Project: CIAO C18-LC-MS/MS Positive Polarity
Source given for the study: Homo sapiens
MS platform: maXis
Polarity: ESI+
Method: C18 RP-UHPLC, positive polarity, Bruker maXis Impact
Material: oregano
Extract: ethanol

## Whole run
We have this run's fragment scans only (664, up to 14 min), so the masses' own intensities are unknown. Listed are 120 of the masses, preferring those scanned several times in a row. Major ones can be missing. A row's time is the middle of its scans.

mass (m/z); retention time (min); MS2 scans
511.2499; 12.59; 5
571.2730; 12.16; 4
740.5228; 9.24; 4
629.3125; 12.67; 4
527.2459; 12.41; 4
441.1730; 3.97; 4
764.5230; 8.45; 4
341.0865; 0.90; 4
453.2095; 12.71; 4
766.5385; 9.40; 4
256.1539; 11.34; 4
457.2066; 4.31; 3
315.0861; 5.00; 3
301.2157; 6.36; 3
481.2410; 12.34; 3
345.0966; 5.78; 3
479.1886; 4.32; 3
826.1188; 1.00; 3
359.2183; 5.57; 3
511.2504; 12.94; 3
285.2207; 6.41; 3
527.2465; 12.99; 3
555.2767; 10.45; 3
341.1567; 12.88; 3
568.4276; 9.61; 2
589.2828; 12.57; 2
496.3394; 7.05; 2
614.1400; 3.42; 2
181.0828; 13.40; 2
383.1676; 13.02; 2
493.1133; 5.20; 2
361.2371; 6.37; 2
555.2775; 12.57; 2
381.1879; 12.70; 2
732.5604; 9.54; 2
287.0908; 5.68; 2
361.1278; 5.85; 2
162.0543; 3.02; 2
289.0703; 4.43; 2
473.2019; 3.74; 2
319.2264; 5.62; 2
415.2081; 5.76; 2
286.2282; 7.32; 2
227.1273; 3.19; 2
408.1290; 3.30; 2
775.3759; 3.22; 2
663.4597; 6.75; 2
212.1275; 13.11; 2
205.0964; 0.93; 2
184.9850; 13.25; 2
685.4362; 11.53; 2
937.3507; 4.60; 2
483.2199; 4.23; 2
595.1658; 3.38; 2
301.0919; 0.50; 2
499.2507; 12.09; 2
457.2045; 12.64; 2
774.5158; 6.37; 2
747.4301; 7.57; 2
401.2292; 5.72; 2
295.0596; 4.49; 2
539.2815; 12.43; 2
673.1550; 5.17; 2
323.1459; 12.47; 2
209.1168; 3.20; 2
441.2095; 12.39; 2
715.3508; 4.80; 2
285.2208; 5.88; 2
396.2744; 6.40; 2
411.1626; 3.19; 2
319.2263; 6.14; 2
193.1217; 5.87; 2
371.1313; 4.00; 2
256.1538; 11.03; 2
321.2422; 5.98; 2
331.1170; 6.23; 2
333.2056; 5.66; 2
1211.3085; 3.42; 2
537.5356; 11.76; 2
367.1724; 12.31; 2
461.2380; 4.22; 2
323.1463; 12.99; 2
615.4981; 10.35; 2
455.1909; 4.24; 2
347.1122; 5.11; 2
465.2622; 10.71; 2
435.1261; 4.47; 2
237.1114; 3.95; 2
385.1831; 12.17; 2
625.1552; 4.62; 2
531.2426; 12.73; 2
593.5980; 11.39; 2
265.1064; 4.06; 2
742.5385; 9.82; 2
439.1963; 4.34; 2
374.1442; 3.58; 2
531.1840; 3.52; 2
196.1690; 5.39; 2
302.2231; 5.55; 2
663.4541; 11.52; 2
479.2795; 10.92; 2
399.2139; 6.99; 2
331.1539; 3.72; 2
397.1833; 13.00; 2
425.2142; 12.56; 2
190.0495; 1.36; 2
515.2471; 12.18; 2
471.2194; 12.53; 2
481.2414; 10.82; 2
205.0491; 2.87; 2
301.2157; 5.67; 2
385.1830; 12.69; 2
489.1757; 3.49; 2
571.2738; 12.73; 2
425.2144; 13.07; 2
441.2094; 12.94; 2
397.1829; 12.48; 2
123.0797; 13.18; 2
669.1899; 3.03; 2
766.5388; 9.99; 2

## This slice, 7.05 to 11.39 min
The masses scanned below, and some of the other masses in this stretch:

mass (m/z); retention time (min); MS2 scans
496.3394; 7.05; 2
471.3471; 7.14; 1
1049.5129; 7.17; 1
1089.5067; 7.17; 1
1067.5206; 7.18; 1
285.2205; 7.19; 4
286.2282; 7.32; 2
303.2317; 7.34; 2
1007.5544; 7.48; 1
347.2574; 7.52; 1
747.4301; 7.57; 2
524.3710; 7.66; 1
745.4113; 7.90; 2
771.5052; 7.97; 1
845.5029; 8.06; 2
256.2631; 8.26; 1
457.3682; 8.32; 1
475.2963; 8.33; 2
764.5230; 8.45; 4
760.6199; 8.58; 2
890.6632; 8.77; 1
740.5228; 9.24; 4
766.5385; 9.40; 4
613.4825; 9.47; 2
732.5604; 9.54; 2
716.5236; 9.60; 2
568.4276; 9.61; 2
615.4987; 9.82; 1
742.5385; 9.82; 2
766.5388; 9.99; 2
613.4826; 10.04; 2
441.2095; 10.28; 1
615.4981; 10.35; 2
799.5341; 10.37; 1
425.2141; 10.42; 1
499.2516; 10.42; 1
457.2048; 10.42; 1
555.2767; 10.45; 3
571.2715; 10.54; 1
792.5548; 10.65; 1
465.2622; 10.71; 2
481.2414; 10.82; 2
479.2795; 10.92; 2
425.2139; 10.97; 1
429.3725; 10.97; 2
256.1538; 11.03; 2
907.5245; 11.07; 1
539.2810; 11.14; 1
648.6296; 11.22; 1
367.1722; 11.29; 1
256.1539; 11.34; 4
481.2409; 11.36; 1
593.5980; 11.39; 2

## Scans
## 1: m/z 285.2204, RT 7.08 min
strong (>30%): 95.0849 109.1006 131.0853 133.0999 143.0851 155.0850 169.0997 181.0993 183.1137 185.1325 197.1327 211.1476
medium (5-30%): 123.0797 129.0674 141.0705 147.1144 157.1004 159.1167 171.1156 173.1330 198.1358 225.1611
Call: Composition C20H29O+; not identified further.
Peak assignments: 211.1476 = C16H19+ (loss of C4H10O); 197.1327 = C15H17+ (loss of C5H12O); 185.1325 = C14H17+; 171.1156 = C13H15+; 169.0997 = C13H13+; 159.1167 = C12H15+; 157.1004 = C12H13+; 155.0850 = C12H11+; 143.0851 = C11H11+; 133.0999 = C10H13+; 131.0853 = C10H11+; 123.0797 = C8H11O+; 109.1006 = C8H13+; 95.0849 = C7H11+

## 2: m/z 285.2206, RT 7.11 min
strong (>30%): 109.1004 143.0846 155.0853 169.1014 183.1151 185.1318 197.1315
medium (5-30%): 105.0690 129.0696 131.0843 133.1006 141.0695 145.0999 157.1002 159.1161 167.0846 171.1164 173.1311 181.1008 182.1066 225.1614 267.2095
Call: Composition C20H29O+; not identified further.
Peak assignments: 267.2095 = C20H27+ (loss of H2O); 225.1614 = C17H21+ (loss of C3H8O); 197.1315 = C15H17+ (loss of C5H12O); 185.1318 = C14H17+; 183.1151 = C14H15+; 173.1311 = C13H17+; 171.1164 = C13H15+; 169.1014 = C13H13+; 159.1161 = C12H15+; 157.1002 = C12H13+; 155.0853 = C12H11+; 145.0999 = C11H13+; 143.0846 = C11H11+; 141.0695 = C11H9+; 133.1006 = C10H13+; 131.0843 = C10H11+; 129.0696 = C10H9+; 109.1004 = C8H13+; 105.0690 = C8H9+

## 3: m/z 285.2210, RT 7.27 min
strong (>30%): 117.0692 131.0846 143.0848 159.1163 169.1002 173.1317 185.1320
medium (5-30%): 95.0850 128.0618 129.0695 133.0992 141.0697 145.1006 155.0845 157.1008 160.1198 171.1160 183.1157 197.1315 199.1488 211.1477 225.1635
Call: Ion C20H29O+, likely [M+H]+ of C20H28O; structure open. Class: Prenol lipids.
Peak assignments: 225.1635 = C17H21+ (loss of C3H8O); 211.1477 = C16H19+ (loss of C4H10O); 197.1315 = C15H17+ (loss of C5H12O); 185.1320 = C14H17+; 183.1157 = C14H15+; 173.1317 = C13H17+; 171.1160 = C13H15+; 169.1002 = C13H13+; 159.1163 = C12H15+; 157.1008 = C12H13+; 155.0845 = C12H11+; 145.1006 = C11H13+; 143.0848 = C11H11+; 141.0697 = C11H9+; 131.0846 = C10H11+; 129.0695 = C10H9+; 128.0618 = C10H8+•; 117.0692 = C9H9+; 95.0850 = C7H11+
Possible structures (probability): Dehydroabietal, CC(C)c1ccc2c(c1)CCC1C(C)(C=O)CCCC21C as [M+H]+, p=42%; 7alpha-hydroxydehydroabietinol, CC(C)c1ccc2c(c1)C(O)CC1C(C)(CO)CCCC21C as [M+H-H2O]+, p=17%; CC(C)c1ccc2c(c1)CCC1C2(C)CCC(O)C12CC2 as [M+H]+, p=8%; CC(C)c1ccc2c(c1)CCC1C(C)(C)C(=O)CCC21C as [M+H]+, p=6%; other, p=27%

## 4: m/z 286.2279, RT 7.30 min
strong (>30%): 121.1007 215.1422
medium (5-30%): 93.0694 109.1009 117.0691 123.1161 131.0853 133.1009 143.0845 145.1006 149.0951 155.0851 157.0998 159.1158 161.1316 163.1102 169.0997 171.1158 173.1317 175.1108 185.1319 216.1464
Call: Fragments with one fitting formula: 173.1317 C13H17+, 171.1158 C13H15+, 169.0997 C13H13+, 161.1316 C12H17+, 159.1158 C12H15+, 157.0998 C12H13+, 155.0851 C12H11+, 145.1006 C11H13+, 143.0845 C11H11+, 133.1009 C10H13+, 131.0853 C10H11+, 123.1161 C9H15+, 121.1007 C9H13+, 117.0691 C9H9+, 109.1009 C8H13+, 93.0694 C7H9+.

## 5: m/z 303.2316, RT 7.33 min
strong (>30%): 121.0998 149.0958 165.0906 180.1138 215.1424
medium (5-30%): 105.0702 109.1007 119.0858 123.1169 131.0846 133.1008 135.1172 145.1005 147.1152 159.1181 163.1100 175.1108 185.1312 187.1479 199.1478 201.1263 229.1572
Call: Composition C20H31O2+; not identified further.
Peak assignments: 229.1572 = C16H21O+ (loss of C4H10O); 215.1424 = C15H19O+ (loss of C5H12O); 201.1263 = C14H17O+; 199.1478 = C15H19+; 187.1479 = C14H19+; 185.1312 = C14H17+; 180.1138 = C11H16O2+•; 175.1108 = C12H15O+; 165.0906 = C10H13O2+; 163.1100 = C11H15O+; 149.0958 = C10H13O+; 145.1005 = C11H13+; 135.1172 = C10H15+; 133.1008 = C10H13+; 131.0846 = C10H11+; 123.1169 = C9H15+; 121.0998 = C9H13+; 119.0858 = C9H11+; 109.1007 = C8H13+; 105.0702 = C8H9+

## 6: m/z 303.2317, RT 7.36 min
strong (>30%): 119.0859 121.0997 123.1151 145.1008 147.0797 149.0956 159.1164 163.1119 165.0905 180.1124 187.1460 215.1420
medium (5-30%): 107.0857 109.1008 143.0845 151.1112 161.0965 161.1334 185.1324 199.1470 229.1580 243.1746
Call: Composition C20H31O2+; not identified further.
Peak assignments: 243.1746 = C17H23O+ (loss of C3H8O); 229.1580 = C16H21O+ (loss of C4H10O); 215.1420 = C15H19O+ (loss of C5H12O); 199.1470 = C15H19+; 185.1324 = C14H17+; 165.0905 = C10H13O2+; 163.1119 = C11H15O+; 159.1164 = C12H15+; 151.1112 = C10H15O+; 149.0956 = C10H13O+; 147.0797 = C10H11O+; 145.1008 = C11H13+; 143.0845 = C11H11+; 121.0997 = C9H13+; 119.0859 = C9H11+; 109.1008 = C8H13+; 107.0857 = C8H11+
Possible structures for C20H30O2 [M+H]+ (probability): Oryzalexin A, C=CC1(C)C=C2C(=O)CC3C(C)(C)C(O)CCC3(C)C2CC1, p=12%; other, p=88%

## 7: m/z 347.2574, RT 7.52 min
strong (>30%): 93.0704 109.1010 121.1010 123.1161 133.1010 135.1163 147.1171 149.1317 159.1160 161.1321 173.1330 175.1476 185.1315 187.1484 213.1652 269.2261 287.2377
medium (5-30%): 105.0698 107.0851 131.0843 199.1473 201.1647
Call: Composition C22H35O3+; not identified further. Class: Prenol lipids.
Peak assignments: 269.2261 = C20H29+ (loss of C2H6O3); 199.1473 = C15H19+; 187.1484 = C14H19+; 185.1315 = C14H17+; 175.1476 = C13H19+; 161.1321 = C12H17+; 159.1160 = C12H15+; 149.1317 = C11H17+; 147.1171 = C11H15+; 135.1163 = C10H15+; 133.1010 = C10H13+; 131.0843 = C10H11+; 123.1161 = C9H15+; 121.1010 = C9H13+; 109.1010 = C8H13+; 107.0851 = C8H11+; 105.0698 = C8H9+; 93.0704 = C7H9+

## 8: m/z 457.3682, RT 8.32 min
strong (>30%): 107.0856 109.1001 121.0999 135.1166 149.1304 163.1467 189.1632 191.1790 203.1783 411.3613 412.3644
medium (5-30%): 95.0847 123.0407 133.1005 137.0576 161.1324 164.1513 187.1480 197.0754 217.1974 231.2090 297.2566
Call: Ion C30H49O3+, likely [M+H]+ of C30H48O3; structure open.
Peak assignments: 411.3613 = C29H47O+ (loss of CH2O2); 297.2566 = C22H33+; 231.2090 = C17H27+; 203.1783 = C15H23+; 191.1790 = C14H23+; 189.1632 = C14H21+; 187.1480 = C14H19+; 163.1467 = C12H19+; 161.1324 = C12H17+; 135.1166 = C10H15+; 133.1005 = C10H13+; 121.0999 = C9H13+; 109.1001 = C8H13+; 107.0856 = C8H11+; 95.0847 = C7H11+

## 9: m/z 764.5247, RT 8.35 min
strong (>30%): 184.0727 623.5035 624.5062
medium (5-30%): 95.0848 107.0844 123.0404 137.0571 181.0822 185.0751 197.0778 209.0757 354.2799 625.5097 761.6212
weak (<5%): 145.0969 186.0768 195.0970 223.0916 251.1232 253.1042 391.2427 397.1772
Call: Composition C43H75NO8P+; not identified further.
Peak assignments: 623.5035 = C41H67O4+; 354.2799 = C24H36NO+; 184.0727 = C5H15NO4P+; 107.0844 = C8H11+; 95.0848 = C7H11+

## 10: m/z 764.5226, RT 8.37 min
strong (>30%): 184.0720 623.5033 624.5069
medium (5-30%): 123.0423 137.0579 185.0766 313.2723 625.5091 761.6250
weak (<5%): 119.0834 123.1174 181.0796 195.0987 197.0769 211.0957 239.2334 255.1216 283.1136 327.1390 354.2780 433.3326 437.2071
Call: Composition C43H75NO8P+; not identified further.
Peak assignments: 623.5033 = C41H67O4+; 354.2780 = C24H36NO+; 313.2723 = C19H37O3+; 211.0957 = C11H15O4+; 184.0720 = C5H15NO4P+

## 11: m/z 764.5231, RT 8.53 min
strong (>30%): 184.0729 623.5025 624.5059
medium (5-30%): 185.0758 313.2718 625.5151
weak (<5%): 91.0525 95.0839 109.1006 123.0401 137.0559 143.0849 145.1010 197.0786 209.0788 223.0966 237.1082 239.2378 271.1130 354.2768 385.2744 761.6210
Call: Composition C43H75NO8P+; not identified further.
Peak assignments: 625.5151 = C41H69O4+; 623.5025 = C41H67O4+; 313.2718 = C19H37O3+; 184.0729 = C5H15NO4P+; 109.1006 = C8H13+

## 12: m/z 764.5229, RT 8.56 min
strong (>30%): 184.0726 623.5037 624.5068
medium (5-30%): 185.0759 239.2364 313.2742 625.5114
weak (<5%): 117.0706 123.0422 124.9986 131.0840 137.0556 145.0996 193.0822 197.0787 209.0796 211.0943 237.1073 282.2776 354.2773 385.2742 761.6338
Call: Composition C43H75NO8P+; not identified further.
Peak assignments: 623.5037 = C41H67O4+; 313.2742 = C19H37O3+; 239.2364 = C16H31O+; 184.0726 = C5H15NO4P+

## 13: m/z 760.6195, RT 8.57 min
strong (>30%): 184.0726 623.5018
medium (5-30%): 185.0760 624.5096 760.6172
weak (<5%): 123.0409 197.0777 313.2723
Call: [M+H]+ of PC O-35:1, C43H86NO7P (rule-based lipid annotation). Sum composition; the individual chains are not resolved.
Peak assignments: 760.6172 = C43H87NO7P+ (precursor); 623.5018 = C34H72O7P+; 184.0726 = C5H15NO4P+

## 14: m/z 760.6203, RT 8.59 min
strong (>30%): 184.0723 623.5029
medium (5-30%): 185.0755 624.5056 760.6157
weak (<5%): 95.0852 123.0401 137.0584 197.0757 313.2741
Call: Level 3: PC O-35:1 | C43H86NO7P | [M+H]+. Only the total of carbons and double bonds is known.
Peak assignments: 760.6157 = C43H87NO7P+ (precursor); 184.0723 = C5H15NO4P+

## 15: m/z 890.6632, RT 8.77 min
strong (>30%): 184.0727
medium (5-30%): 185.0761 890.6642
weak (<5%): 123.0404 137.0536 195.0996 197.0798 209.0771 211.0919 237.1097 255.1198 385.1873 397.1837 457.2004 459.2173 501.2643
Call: [M+H]+ of PC 44:6, C52H92NO8P (rule-based lipid annotation).
Peak assignments: 890.6642 = C52H93NO8P+ (precursor); 184.0727 = C5H15NO4P+

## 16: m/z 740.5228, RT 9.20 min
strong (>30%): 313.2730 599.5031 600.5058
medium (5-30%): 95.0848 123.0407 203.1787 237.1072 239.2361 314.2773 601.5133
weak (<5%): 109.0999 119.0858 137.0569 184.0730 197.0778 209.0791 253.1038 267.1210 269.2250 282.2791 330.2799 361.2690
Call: [M+H]+ of PE 36:4, C41H74NO8P (rule-based lipid annotation).
Peak assignments: 601.5133 = C39H69O4+; 599.5031 = C39H67O4+; 313.2730 = C19H37O3+; 239.2361 = C16H31O+; 203.1787 = C15H23+; 95.0848 = C7H11+

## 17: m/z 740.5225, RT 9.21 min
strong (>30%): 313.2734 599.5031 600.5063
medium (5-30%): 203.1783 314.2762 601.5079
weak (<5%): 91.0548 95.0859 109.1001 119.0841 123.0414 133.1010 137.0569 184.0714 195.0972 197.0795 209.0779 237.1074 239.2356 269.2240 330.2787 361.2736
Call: phosphatidylethanolamine; PE 36:4; C41H74NO8P; [M+H]+. Sum composition; the individual chains are not resolved.
Peak assignments: 599.5031 = C39H67O4+; 330.2787 = C22H36NO+; 313.2734 = C19H37O3+; 203.1783 = C15H23+; 197.0795 = C10H13O4+; 133.1010 = C10H13+; 95.0859 = C7H11+

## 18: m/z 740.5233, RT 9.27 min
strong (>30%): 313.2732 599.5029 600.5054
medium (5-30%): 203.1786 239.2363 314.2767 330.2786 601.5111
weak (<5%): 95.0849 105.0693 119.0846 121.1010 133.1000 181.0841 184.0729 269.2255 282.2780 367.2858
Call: Fragments are those of a phosphatidylethanolamine. Mass fits PE 36:4, C41H74NO8P, as [M+H]+.
Peak assignments: 599.5029 = C39H67O4+; 330.2786 = C22H36NO+; 313.2732 = C19H37O3+; 239.2363 = C16H31O+; 203.1786 = C15H23+; 95.0849 = C7H11+

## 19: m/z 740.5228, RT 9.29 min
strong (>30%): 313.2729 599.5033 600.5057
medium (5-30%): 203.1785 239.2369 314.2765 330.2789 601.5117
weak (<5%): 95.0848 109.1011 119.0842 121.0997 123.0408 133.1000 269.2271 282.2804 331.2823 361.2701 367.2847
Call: [M+H]+ of PE 36:4, C41H74NO8P (rule-based lipid annotation). Only the total of carbons and double bonds is known.
Peak assignments: 599.5033 = C39H67O4+; 330.2789 = C22H36NO+; 313.2729 = C19H37O3+; 239.2369 = C16H31O+; 203.1785 = C15H23+; 95.0848 = C7H11+

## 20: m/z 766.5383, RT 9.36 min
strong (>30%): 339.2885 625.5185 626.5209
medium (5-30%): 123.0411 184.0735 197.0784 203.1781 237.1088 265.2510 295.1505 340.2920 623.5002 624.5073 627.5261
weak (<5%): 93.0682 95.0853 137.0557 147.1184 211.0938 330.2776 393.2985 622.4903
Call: Composition C43H77NO8P+; not identified further.
Peak assignments: 625.5185 = C41H69O4+; 624.5073 = C37H71NO4P+; 339.2885 = C21H39O3+; 330.2776 = C22H36NO+; 265.2510 = C18H33O+; 203.1781 = C15H23+; 184.0735 = C5H15NO4P+; 95.0853 = C7H11+

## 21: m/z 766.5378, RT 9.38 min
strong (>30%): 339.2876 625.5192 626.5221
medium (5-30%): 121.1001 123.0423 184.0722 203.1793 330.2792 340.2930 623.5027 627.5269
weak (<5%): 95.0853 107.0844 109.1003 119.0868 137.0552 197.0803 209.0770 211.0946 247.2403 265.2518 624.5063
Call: Composition C43H77NO8P+; not identified further.
Peak assignments: 625.5192 = C41H69O4+; 623.5027 = C41H67O4+; 339.2876 = C21H39O3+; 330.2792 = C22H36NO+; 265.2518 = C18H33O+; 203.1793 = C15H23+; 197.0803 = C10H13O4+; 184.0722 = C5H15NO4P+; 121.1001 = C9H13+; 95.0853 = C7H11+

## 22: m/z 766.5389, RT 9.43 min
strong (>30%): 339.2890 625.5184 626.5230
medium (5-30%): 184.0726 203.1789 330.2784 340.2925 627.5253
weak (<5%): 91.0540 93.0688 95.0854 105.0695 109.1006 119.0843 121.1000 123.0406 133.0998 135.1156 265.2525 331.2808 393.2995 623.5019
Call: Composition C43H77NO8P+; not identified further. Class: Glycerophospholipids.
Peak assignments: 625.5184 = C41H69O4+; 339.2890 = C21H39O3+; 330.2784 = C22H36NO+; 265.2525 = C18H33O+; 203.1789 = C15H23+; 184.0726 = C5H15NO4P+; 121.1000 = C9H13+; 119.0843 = C9H11+

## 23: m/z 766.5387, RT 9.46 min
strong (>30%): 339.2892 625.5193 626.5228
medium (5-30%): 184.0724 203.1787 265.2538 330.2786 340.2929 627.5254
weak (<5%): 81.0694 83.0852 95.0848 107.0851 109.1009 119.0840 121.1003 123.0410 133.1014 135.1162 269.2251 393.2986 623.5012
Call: Composition C43H77NO8P+; not identified further. Class: Glycerophospholipids.
Peak assignments: 626.5228 = C37H73NO4P+; 625.5193 = C41H69O4+; 339.2892 = C21H39O3+; 330.2786 = C22H36NO+; 203.1787 = C15H23+; 184.0724 = C5H15NO4P+

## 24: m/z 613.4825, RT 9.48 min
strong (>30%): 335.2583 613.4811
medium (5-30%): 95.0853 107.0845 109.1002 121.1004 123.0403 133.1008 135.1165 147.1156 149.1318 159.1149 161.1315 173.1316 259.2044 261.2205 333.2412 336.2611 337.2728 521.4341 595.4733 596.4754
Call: Ion C39H65O5+, likely [M+H]+ of C39H64O5; structure open.
Peak assignments: 613.4811 = C39H65O5+ (precursor); 595.4733 = C39H63O4+ (loss of H2O); 521.4341 = C36H57O2+ (loss of C3H8O3); 337.2728 = C21H37O3+; 335.2583 = C21H35O3+; 333.2412 = C21H33O3+; 261.2205 = C18H29O+; 259.2044 = C18H27O+; 173.1316 = C13H17+; 161.1315 = C12H17+; 149.1318 = C11H17+; 147.1156 = C11H15+; 135.1165 = C10H15+; 133.1008 = C10H13+; 121.1004 = C9H13+; 109.1002 = C8H13+; 107.0845 = C8H11+; 95.0853 = C7H11+

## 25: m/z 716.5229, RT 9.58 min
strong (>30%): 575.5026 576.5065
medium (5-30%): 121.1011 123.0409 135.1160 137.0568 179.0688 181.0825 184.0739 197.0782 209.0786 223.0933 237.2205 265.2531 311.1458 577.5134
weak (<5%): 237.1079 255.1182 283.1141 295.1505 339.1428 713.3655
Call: Composition C39H75NO8P+; not identified further.
Peak assignments: 577.5134 = C37H69O4+; 575.5026 = C37H67O4+; 265.2531 = C18H33O+; 237.2205 = C16H29O+; 209.0786 = C11H13O4+; 179.0688 = C10H11O3+; 135.1160 = C10H15+; 121.1011 = C9H13+

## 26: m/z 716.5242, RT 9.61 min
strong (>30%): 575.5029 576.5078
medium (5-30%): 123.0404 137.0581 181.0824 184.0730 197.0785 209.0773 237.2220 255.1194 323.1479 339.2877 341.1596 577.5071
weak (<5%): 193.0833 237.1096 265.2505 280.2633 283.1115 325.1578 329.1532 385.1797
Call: Composition C39H75NO8P+; not identified further.
Peak assignments: 575.5029 = C37H67O4+; 339.2877 = C21H39O3+; 265.2505 = C18H33O+; 237.1096 = C13H17O4+; 184.0730 = C5H15NO4P+

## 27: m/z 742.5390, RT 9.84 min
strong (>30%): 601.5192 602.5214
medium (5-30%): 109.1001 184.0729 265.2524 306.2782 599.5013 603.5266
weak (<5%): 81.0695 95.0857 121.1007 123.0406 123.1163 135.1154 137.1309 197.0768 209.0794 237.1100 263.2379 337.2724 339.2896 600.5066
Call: Composition C41H77NO8P+; not identified further.
Peak assignments: 601.5192 = C39H69O4+; 599.5013 = C39H67O4+; 306.2782 = C20H36NO+; 265.2524 = C18H33O+; 184.0729 = C5H15NO4P+; 123.1163 = C9H15+; 121.1007 = C9H13+; 109.1001 = C8H13+; 81.0695 = C6H9+

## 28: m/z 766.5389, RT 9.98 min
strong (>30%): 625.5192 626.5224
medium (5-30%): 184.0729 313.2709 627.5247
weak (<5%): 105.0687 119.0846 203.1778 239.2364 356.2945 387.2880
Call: Composition C43H77NO8P+; not identified further.
Peak assignments: 626.5224 = C37H73NO4P+; 625.5192 = C41H69O4+; 356.2945 = C24H38NO+; 313.2709 = C19H37O3+; 239.2364 = C16H31O+; 184.0729 = C5H15NO4P+

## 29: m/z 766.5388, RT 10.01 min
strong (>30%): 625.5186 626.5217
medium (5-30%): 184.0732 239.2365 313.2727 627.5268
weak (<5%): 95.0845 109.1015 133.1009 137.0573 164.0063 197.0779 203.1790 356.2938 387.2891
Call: Composition C43H77NO8P+; not identified further.
Peak assignments: 625.5186 = C41H69O4+; 356.2938 = C24H38NO+; 313.2727 = C19H37O3+; 239.2365 = C16H31O+; 184.0732 = C5H15NO4P+

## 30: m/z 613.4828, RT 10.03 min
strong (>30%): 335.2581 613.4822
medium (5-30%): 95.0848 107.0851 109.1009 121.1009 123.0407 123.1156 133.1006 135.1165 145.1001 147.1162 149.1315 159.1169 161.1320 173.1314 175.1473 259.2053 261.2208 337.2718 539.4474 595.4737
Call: Ion C39H65O5+, likely [M+H]+ of C39H64O5; structure open.
Peak assignments: 613.4822 = C39H65O5+ (precursor); 337.2718 = C21H37O3+; 335.2581 = C21H35O3+; 261.2208 = C18H29O+; 259.2053 = C18H27O+; 175.1473 = C13H19+; 173.1314 = C13H17+; 161.1320 = C12H17+; 159.1169 = C12H15+; 149.1315 = C11H17+; 147.1162 = C11H15+; 145.1001 = C11H13+; 135.1165 = C10H15+; 133.1006 = C10H13+; 123.1156 = C9H15+; 121.1009 = C9H13+; 109.1009 = C8H13+; 107.0851 = C8H11+; 95.0848 = C7H11+

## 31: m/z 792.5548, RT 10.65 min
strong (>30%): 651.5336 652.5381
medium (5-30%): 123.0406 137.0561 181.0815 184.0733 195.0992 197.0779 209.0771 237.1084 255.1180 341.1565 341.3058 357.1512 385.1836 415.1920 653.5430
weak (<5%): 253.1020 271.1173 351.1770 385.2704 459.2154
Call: Composition C45H79NO8P+; not identified further.
Peak assignments: 652.5381 = C39H75NO4P+; 651.5336 = C43H71O4+; 184.0733 = C5H15NO4P+

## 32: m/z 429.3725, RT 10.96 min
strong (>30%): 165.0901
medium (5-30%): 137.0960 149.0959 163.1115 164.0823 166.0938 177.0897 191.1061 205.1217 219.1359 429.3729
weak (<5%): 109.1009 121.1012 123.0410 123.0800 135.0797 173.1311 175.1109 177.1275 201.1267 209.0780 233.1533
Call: Composition C29H49O2+; not identified further.
Peak assignments: 429.3729 = C29H49O2+ (precursor); 219.1359 = C14H19O2+; 205.1217 = C13H17O2+; 191.1061 = C12H15O2+; 177.0897 = C11H13O2+; 175.1109 = C12H15O+; 165.0901 = C10H13O2+; 163.1115 = C11H15O+; 149.0959 = C10H13O+; 137.0960 = C9H13O+
Possible structures (probability): Cc1c(C)c2c(c(C)c1O)C=CC(C)(CCCC(C)CCCC(C)CCCC(C)C)O2 as [M+H]+, p=12%; Tocopherylquinone, CC1=C(C)C(=O)C(CCC(C)(O)CCCC(C)CCCC(C)CCCC(C)C)=C(C)C1=O as [M+H-H2O]+, p=9%; Cc1c(C)c2c(c(C)c1O)CCC(C)(CCCC(C)CCCC(C)CCCC(C)(C)O)O2 as [M+H-H2O]+, p=4%; 13-hydroxy-alpha-tocopherol, Cc1c(C)c2c(c(C)c1O)CCC(C)(CCCC(C)CCCC(C)CCCC(C)CO)O2 as [M+H-H2O]+, p=3%; other, p=72%

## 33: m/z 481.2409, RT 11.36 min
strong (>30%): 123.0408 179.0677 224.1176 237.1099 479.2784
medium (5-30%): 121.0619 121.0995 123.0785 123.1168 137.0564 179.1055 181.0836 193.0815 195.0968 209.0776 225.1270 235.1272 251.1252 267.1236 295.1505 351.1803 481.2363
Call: Fragments with one fitting formula: 123.1168 C9H15+.

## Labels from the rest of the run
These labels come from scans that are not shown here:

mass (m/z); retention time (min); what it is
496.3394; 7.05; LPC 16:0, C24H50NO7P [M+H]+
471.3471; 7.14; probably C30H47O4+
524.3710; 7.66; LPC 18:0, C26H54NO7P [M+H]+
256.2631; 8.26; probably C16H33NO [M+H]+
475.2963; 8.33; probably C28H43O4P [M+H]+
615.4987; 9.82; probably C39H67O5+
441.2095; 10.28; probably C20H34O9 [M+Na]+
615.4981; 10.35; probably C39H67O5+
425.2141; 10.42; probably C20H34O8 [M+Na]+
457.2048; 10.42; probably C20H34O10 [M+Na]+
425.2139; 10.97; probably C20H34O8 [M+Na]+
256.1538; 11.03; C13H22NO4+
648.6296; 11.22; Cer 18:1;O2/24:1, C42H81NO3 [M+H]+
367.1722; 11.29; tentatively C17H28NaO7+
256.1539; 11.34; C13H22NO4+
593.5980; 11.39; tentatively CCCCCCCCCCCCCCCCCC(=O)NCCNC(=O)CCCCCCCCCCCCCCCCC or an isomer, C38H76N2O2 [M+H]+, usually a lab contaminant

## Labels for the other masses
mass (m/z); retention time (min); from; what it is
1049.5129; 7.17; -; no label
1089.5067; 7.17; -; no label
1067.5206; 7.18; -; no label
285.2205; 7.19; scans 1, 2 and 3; probably C20H28O [M+H]+
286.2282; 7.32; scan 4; no label
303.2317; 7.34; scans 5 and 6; C20H31O2+
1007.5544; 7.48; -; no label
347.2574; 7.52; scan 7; C22H35O3+
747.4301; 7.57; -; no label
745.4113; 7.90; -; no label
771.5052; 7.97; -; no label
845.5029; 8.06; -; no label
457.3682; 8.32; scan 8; probably C30H48O3 [M+H]+
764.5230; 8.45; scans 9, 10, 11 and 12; C43H75NO8P+
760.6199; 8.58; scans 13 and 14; PC O-35:1, C43H86NO7P [M+H]+
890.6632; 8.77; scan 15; PC 44:6, C52H92NO8P [M+H]+
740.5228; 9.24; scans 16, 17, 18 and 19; PE 36:4, C41H74NO8P [M+H]+
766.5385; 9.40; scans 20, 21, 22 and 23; C43H77NO8P+
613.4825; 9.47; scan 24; probably C39H64O5 [M+H]+
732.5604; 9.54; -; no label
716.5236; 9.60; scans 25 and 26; C39H75NO8P+
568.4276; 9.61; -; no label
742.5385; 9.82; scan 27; C41H77NO8P+
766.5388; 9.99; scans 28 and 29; C43H77NO8P+
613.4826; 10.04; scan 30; probably C39H64O5 [M+H]+
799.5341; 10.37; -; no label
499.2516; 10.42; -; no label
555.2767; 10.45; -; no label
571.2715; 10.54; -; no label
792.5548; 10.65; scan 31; C45H79NO8P+
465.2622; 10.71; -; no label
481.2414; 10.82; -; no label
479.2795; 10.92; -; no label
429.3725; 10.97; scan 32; C29H49O2+
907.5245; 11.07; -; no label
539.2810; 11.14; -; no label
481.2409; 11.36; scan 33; no label